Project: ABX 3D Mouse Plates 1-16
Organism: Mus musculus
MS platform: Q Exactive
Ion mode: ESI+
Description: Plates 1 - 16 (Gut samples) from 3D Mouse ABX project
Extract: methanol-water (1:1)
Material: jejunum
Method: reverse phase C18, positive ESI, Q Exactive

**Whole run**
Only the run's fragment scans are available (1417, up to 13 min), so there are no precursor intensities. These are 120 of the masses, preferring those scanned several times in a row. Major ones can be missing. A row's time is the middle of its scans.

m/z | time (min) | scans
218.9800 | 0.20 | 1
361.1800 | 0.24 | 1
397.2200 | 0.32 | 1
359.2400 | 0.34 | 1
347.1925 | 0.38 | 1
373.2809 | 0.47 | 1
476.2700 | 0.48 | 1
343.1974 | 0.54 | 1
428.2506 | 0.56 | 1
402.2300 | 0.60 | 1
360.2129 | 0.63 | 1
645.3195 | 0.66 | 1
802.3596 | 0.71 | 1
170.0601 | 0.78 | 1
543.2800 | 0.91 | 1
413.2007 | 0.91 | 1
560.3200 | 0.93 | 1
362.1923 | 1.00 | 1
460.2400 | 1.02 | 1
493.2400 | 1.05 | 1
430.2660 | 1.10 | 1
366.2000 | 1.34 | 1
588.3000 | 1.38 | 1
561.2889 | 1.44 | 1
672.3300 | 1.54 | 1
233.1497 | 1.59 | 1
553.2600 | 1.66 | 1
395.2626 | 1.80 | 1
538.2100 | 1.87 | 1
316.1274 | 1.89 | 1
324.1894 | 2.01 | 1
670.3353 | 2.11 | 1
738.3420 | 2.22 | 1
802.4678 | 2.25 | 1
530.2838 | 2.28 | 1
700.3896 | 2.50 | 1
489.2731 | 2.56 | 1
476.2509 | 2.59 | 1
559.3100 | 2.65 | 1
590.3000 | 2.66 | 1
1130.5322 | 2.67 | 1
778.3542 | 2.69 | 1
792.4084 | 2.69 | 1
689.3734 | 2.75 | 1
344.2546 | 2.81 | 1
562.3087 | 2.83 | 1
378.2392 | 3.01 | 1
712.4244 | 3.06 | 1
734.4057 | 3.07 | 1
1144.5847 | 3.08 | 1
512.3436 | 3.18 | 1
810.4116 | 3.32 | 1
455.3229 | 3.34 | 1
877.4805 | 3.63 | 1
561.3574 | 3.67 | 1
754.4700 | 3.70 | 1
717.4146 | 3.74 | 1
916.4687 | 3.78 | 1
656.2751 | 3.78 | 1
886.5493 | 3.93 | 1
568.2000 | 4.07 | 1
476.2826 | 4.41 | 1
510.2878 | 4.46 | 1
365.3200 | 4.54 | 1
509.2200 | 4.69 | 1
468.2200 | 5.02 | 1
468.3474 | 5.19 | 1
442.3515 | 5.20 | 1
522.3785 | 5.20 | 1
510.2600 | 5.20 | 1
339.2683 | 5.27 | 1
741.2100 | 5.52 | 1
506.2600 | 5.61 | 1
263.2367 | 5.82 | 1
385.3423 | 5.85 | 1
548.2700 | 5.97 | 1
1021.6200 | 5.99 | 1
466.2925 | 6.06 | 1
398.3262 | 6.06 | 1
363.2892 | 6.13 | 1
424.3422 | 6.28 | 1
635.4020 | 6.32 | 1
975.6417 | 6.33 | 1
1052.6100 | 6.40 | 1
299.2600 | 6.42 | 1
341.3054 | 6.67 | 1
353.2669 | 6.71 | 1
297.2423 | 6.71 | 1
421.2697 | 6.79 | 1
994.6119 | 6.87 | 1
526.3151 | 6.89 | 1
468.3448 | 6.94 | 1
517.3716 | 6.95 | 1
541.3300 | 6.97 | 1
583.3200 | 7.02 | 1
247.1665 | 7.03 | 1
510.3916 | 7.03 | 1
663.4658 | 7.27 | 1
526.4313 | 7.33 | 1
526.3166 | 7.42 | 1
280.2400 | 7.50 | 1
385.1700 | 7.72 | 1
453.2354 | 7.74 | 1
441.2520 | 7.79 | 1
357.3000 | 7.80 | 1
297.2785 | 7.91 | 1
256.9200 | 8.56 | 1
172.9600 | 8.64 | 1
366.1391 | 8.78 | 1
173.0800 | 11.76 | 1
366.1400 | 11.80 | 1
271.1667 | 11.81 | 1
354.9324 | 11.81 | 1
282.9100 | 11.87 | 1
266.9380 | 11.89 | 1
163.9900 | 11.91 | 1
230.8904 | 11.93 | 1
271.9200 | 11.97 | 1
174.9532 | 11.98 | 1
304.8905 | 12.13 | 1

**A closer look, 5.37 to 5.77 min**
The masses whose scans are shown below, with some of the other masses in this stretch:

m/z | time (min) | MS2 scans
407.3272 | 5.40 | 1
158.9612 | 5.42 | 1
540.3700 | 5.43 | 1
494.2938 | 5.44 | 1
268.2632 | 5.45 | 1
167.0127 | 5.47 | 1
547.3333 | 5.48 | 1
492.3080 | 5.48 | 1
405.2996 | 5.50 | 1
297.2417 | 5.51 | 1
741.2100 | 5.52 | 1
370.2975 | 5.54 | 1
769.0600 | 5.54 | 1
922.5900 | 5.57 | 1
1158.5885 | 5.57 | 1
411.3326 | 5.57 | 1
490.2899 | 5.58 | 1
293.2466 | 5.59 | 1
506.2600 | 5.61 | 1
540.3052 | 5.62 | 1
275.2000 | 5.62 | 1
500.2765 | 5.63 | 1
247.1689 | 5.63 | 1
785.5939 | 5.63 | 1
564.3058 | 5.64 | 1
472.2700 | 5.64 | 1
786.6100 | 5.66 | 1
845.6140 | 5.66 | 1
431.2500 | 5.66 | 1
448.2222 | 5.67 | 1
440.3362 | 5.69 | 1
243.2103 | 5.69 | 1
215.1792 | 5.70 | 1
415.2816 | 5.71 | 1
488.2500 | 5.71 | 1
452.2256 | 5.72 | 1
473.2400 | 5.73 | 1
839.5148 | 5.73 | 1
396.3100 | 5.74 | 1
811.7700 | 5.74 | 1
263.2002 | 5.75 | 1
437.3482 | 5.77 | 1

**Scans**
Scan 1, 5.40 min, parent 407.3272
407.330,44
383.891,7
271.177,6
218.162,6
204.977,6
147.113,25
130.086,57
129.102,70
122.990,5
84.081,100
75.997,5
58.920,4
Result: Ion C24H43N2O3+, likely [M+H]+ of C24H42N2O3; structure open.
Assigned peaks:
- 407.330 precursor
- 147.113 C6H15N2O2+
- 130.086 C6H12NO2+
- 84.081 C5H10N+

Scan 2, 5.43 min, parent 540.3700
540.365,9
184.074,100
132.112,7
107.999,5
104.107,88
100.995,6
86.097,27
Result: Fragments with one fitting formula: 104.107 C5H14NO+, 86.097 C5H12N+.

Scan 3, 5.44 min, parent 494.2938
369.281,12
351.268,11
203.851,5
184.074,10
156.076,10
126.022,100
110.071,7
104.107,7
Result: Fragments with one fitting formula: 156.076 C6H10N3O2+, 110.071 C5H8N3+, 104.107 C5H14NO+.

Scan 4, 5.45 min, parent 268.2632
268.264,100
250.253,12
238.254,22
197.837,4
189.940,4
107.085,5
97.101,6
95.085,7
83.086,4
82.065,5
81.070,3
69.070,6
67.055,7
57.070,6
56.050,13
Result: Ion formula C17H34NO+; adduct and structure open.
Assigned peaks:
- 268.264 precursor
- 250.253 C17H32N+
- 238.254 C16H32N+
- 107.085 C8H11+
- 97.101 C7H13+
- 95.085 C7H11+
- 83.086 C6H11+
- 82.065 C5H8N+
- 81.070 C6H9+
- 69.070 C5H9+
- 67.055 C5H7+
- 57.070 C4H9+
- 56.050 C3H6N+

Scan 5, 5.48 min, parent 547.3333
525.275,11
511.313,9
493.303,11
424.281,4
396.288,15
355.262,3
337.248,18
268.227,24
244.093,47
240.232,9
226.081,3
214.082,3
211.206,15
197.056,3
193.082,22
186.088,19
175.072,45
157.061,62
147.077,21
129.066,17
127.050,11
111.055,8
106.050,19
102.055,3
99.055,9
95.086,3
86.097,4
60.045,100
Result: Ion C25H47N4O9+, likely [M+H]+ of C25H46N4O9; structure open.
Assigned peaks:
- 511.313 C25H43N4O7+
- 493.303 C25H41N4O6+
- 337.248 C19H33N2O3+
- 268.227 C16H30NO2+
- 244.093 C9H14N3O5+
- 240.232 C15H30NO+
- 211.206 C14H27O+
- 193.082 C6H13N2O5+
- 186.088 C7H12N3O3+
- 175.072 C6H11N2O4+
- 157.061 C6H9N2O3+
- 147.077 C5H11N2O3+
- 129.066 C5H9N2O2+
- 127.050 C5H7N2O2+
- 111.055 C5H7N2O+
- 106.050 C3H8NO3+
- 99.055 C4H7N2O+
- 86.097 C5H12N+
- 60.045 C2H6NO+
Candidates for C25H46N4O9 [M+H]+, with the chance of each:
- 15% CCCCCCCCCCCCCC(=O)NCC(=O)NC(CO)C(=O)NC(CO)C(=O)NC(CO)C(=O)O (in silico)
- 85% other

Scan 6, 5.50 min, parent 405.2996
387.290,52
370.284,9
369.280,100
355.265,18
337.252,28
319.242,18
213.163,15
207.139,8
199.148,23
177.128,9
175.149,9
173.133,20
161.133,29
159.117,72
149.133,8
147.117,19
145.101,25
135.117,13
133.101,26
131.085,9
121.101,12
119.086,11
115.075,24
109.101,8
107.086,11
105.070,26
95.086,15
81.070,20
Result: [M+H]+ of C25H40O4; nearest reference COC(=O)CCC(C)C1CCC2C3CC(=O)C4CC(O)CCC4(C)C3CCC12C, or a close isomer.
Assigned peaks:
- 387.290 C25H39O3+
- 369.280 C25H37O2+
- 355.265 C24H35O2+
- 337.252 C24H33O+
- 319.242 C24H31+
- 213.163 C16H21+
- 207.139 C13H19O2+
- 199.148 C15H19+
- 177.128 C12H17O+
- 175.149 C13H19+
- 173.133 C13H17+
- 161.133 C12H17+
- 159.117 C12H15+
- 149.133 C11H17+
- 147.117 C11H15+
- 145.101 C11H13+
- 135.117 C10H15+
- 133.101 C10H13+
- 131.085 C10H11+
- 121.101 C9H13+
- 119.086 C9H11+
- 115.075 C6H11O2+
- 109.101 C8H13+
- 107.086 C8H11+
- 105.070 C8H9+
- 95.086 C7H11+
- 81.070 C6H9+

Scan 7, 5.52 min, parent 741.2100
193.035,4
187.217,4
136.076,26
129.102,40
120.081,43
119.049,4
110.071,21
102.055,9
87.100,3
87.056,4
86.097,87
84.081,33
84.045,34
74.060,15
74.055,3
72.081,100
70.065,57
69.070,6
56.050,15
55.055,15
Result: Fragments with one fitting formula: 136.076 C8H10NO+, 120.081 C8H10N+, 110.071 C5H8N3+, 102.055 C4H8NO2+, 86.097 C5H12N+, 84.081 C5H10N+, 84.045 C4H6NO+, 74.060 C3H8NO+, 72.081 C4H10N+, 70.065 C4H8N+, 69.070 C5H9+, 56.050 C3H6N+, 55.055 C4H7+.

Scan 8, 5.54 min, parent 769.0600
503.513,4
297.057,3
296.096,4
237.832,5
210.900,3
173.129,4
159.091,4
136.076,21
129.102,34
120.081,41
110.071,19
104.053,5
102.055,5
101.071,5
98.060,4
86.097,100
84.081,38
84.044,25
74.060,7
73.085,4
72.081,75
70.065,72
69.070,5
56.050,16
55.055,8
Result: Fragments with one fitting formula: 136.076 C8H10NO+, 120.081 C8H10N+, 110.071 C5H8N3+, 102.055 C4H8NO2+, 101.071 C4H9N2O+, 86.097 C5H12N+, 84.081 C5H10N+, 84.044 C4H6NO+, 74.060 C3H8NO+, 72.081 C4H10N+, 70.065 C4H8N+, 69.070 C5H9+, 56.050 C3H6N+, 55.055 C4H7+.

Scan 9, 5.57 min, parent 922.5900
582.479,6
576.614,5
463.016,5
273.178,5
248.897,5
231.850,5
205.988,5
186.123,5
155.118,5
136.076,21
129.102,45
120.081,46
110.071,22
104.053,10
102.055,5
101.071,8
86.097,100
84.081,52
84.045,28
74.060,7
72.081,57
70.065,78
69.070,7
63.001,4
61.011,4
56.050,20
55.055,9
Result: Fragments with one fitting formula: 136.076 C8H10NO+, 120.081 C8H10N+, 110.071 C5H8N3+, 102.055 C4H8NO2+, 101.071 C4H9N2O+, 86.097 C5H12N+, 84.081 C5H10N+, 84.045 C4H6NO+, 74.060 C3H8NO+, 72.081 C4H10N+, 70.065 C4H8N+, 69.070 C5H9+, 56.050 C3H6N+, 55.055 C4H7+.

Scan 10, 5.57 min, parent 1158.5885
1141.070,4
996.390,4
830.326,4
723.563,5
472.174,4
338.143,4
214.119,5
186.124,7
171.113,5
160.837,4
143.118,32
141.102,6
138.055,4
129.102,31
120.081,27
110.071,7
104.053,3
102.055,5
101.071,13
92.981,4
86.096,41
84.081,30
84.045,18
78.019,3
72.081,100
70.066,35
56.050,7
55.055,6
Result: Fragments with one fitting formula: 171.113 C8H15N2O2+, 143.118 C7H15N2O+, 120.081 C8H10N+, 110.071 C5H8N3+, 101.071 C4H9N2O+, 86.096 C5H12N+, 84.081 C5H10N+, 84.045 C4H6NO+, 72.081 C4H10N+, 70.066 C4H8N+, 56.050 C3H6N+, 55.055 C4H7+.

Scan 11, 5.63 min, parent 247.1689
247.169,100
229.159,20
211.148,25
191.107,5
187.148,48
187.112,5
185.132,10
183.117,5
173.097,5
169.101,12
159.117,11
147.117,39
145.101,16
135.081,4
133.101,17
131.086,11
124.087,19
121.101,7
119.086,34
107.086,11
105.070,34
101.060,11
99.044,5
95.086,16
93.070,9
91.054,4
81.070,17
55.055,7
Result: Ion formula C16H23O2+; adduct and structure open.
Assigned peaks:
- 247.169 precursor
- 229.159 C16H21O+
- 211.148 C16H19+
- 191.107 C12H15O2+
- 187.148 C14H19+
- 187.112 C13H15O+
- 185.132 C14H17+
- 183.117 C14H15+
- 173.097 C12H13O+
- 169.101 C13H13+
- 159.117 C12H15+
- 147.117 C11H15+
- 145.101 C11H13+
- 135.081 C9H11O+
- 133.101 C10H13+
- 131.086 C10H11+
- 121.101 C9H13+
- 119.086 C9H11+
- 107.086 C8H11+
- 105.070 C8H9+
- 101.060 C5H9O2+
- 99.044 C5H7O2+
- 95.086 C7H11+
- 93.070 C7H9+
- 91.054 C7H7+
- 81.070 C6H9+
- 55.055 C4H7+

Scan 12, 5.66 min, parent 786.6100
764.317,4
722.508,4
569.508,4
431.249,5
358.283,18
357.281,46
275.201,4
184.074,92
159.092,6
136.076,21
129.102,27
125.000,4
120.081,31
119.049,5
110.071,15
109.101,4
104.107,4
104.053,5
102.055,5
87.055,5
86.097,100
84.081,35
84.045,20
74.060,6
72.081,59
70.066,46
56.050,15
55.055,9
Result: Fragments with one fitting formula: 159.092 C10H11N2+, 136.076 C8H10NO+, 120.081 C8H10N+, 110.071 C5H8N3+, 87.055 C3H7N2O+, 86.097 C5H12N+, 84.081 C5H10N+, 84.045 C4H6NO+, 74.060 C3H8NO+, 72.081 C4H10N+, 70.066 C4H8N+, 56.050 C3H6N+, 55.055 C4H7+.

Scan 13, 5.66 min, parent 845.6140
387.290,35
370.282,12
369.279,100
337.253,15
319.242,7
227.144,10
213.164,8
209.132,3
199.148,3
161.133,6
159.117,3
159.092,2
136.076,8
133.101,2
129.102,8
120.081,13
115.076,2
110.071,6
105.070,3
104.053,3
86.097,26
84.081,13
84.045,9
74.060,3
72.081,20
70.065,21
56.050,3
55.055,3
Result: Fragments with one fitting formula: 161.133 C12H17+, 136.076 C8H10NO+, 120.081 C8H10N+, 110.071 C5H8N3+, 86.097 C5H12N+, 84.081 C5H10N+, 84.045 C4H6NO+, 72.081 C4H10N+, 70.065 C4H8N+.

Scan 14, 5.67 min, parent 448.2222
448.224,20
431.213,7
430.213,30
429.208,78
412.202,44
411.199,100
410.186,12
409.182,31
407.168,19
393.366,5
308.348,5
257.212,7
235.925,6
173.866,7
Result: Ion formula probably C26H28FN4O2+. The selected precursor is its M+1 isotope peak.

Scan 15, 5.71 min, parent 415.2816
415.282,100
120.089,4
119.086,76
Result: Ion formula probably C24H40NaO4+.
Assigned peaks:
- 415.282 precursor
- 119.086 C9H11+

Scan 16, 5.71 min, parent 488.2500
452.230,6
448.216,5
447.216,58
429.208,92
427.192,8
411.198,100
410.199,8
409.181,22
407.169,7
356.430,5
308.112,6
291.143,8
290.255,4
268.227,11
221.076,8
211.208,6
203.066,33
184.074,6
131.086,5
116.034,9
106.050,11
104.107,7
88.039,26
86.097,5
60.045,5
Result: Fragments with one fitting formula: 116.034 C4H6NO3+, 106.050 C3H8NO3+, 104.107 C5H14NO+, 88.039 C3H6NO2+.

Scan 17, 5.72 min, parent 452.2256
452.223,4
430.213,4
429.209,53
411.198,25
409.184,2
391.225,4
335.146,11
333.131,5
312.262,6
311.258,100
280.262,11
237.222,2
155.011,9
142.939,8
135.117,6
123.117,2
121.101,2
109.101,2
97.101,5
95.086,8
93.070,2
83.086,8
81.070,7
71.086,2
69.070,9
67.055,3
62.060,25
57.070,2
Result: Fragments with one fitting formula: 135.117 C10H15+, 95.086 C7H11+, 83.086 C6H11+, 81.070 C6H9+, 69.070 C5H9+, 62.060 C2H8NO+.

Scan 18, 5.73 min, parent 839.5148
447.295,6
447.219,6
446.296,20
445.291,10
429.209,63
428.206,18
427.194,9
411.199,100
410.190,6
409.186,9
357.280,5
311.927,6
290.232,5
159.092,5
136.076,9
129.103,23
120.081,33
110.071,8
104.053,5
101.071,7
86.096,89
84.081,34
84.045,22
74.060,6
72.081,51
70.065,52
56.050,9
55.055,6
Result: Fragments with one fitting formula: 159.092 C10H11N2+, 136.076 C8H10NO+, 120.081 C8H10N+, 110.071 C5H8N3+, 101.071 C4H9N2O+, 86.096 C5H12N+, 84.081 C5H10N+, 84.045 C4H6NO+, 74.060 C3H8NO+, 72.081 C4H10N+, 70.065 C4H8N+, 56.050 C3H6N+, 55.055 C4H7+.

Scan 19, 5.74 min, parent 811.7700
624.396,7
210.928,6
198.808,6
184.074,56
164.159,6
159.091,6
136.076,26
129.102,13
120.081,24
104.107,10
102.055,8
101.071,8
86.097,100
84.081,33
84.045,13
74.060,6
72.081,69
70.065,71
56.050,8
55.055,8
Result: Fragments with one fitting formula: 136.076 C8H10NO+, 120.081 C8H10N+, 104.107 C5H14NO+, 102.055 C4H8NO2+, 101.071 C4H9N2O+, 86.097 C5H12N+, 84.081 C5H10N+, 84.045 C4H6NO+, 74.060 C3H8NO+, 72.081 C4H10N+, 70.065 C4H8N+, 56.050 C3H6N+, 55.055 C4H7+.

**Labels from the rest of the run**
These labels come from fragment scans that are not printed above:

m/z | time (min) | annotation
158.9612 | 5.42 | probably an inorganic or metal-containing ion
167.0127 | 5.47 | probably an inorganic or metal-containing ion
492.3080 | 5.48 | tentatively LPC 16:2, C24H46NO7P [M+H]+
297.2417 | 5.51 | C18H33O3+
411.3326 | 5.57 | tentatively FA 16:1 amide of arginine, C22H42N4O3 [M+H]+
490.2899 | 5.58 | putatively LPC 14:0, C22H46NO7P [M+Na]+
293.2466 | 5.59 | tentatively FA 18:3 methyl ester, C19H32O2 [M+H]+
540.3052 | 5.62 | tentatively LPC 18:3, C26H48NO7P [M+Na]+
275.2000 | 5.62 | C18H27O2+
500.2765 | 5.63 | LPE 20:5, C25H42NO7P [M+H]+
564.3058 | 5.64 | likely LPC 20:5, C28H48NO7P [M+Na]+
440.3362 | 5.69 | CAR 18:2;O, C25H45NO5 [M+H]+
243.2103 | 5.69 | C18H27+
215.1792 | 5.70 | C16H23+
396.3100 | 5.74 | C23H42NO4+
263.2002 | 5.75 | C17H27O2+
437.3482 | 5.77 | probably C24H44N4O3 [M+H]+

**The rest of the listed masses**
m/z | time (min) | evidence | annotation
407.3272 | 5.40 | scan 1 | probably C24H42N2O3 [M+H]+
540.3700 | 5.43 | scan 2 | unassigned
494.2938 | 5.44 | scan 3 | unassigned
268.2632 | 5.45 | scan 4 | C17H34NO+
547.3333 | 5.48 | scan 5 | probably C25H46N4O9 [M+H]+
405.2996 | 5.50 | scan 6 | tentatively COC(=O)CCC(C)C1CCC2C3CC(=O)C4CC(O)CCC4(C)C3CCC12C or an isomer, C25H40O4 [M+H]+
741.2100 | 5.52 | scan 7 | unassigned
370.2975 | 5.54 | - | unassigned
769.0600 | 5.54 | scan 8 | unassigned
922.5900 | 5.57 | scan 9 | unassigned
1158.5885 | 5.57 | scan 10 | unassigned
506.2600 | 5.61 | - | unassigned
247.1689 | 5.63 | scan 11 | C16H23O2+
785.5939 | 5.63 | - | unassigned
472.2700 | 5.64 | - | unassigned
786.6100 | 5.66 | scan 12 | unassigned
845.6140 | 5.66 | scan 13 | unassigned
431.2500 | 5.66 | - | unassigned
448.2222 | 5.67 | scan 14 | perhaps an isotope peak of C26H28FN4O2+
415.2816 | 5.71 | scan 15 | tentatively C24H40NaO4+
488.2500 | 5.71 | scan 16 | unassigned
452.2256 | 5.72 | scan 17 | unassigned
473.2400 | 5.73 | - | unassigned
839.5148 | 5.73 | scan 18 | unassigned
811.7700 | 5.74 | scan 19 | unassigned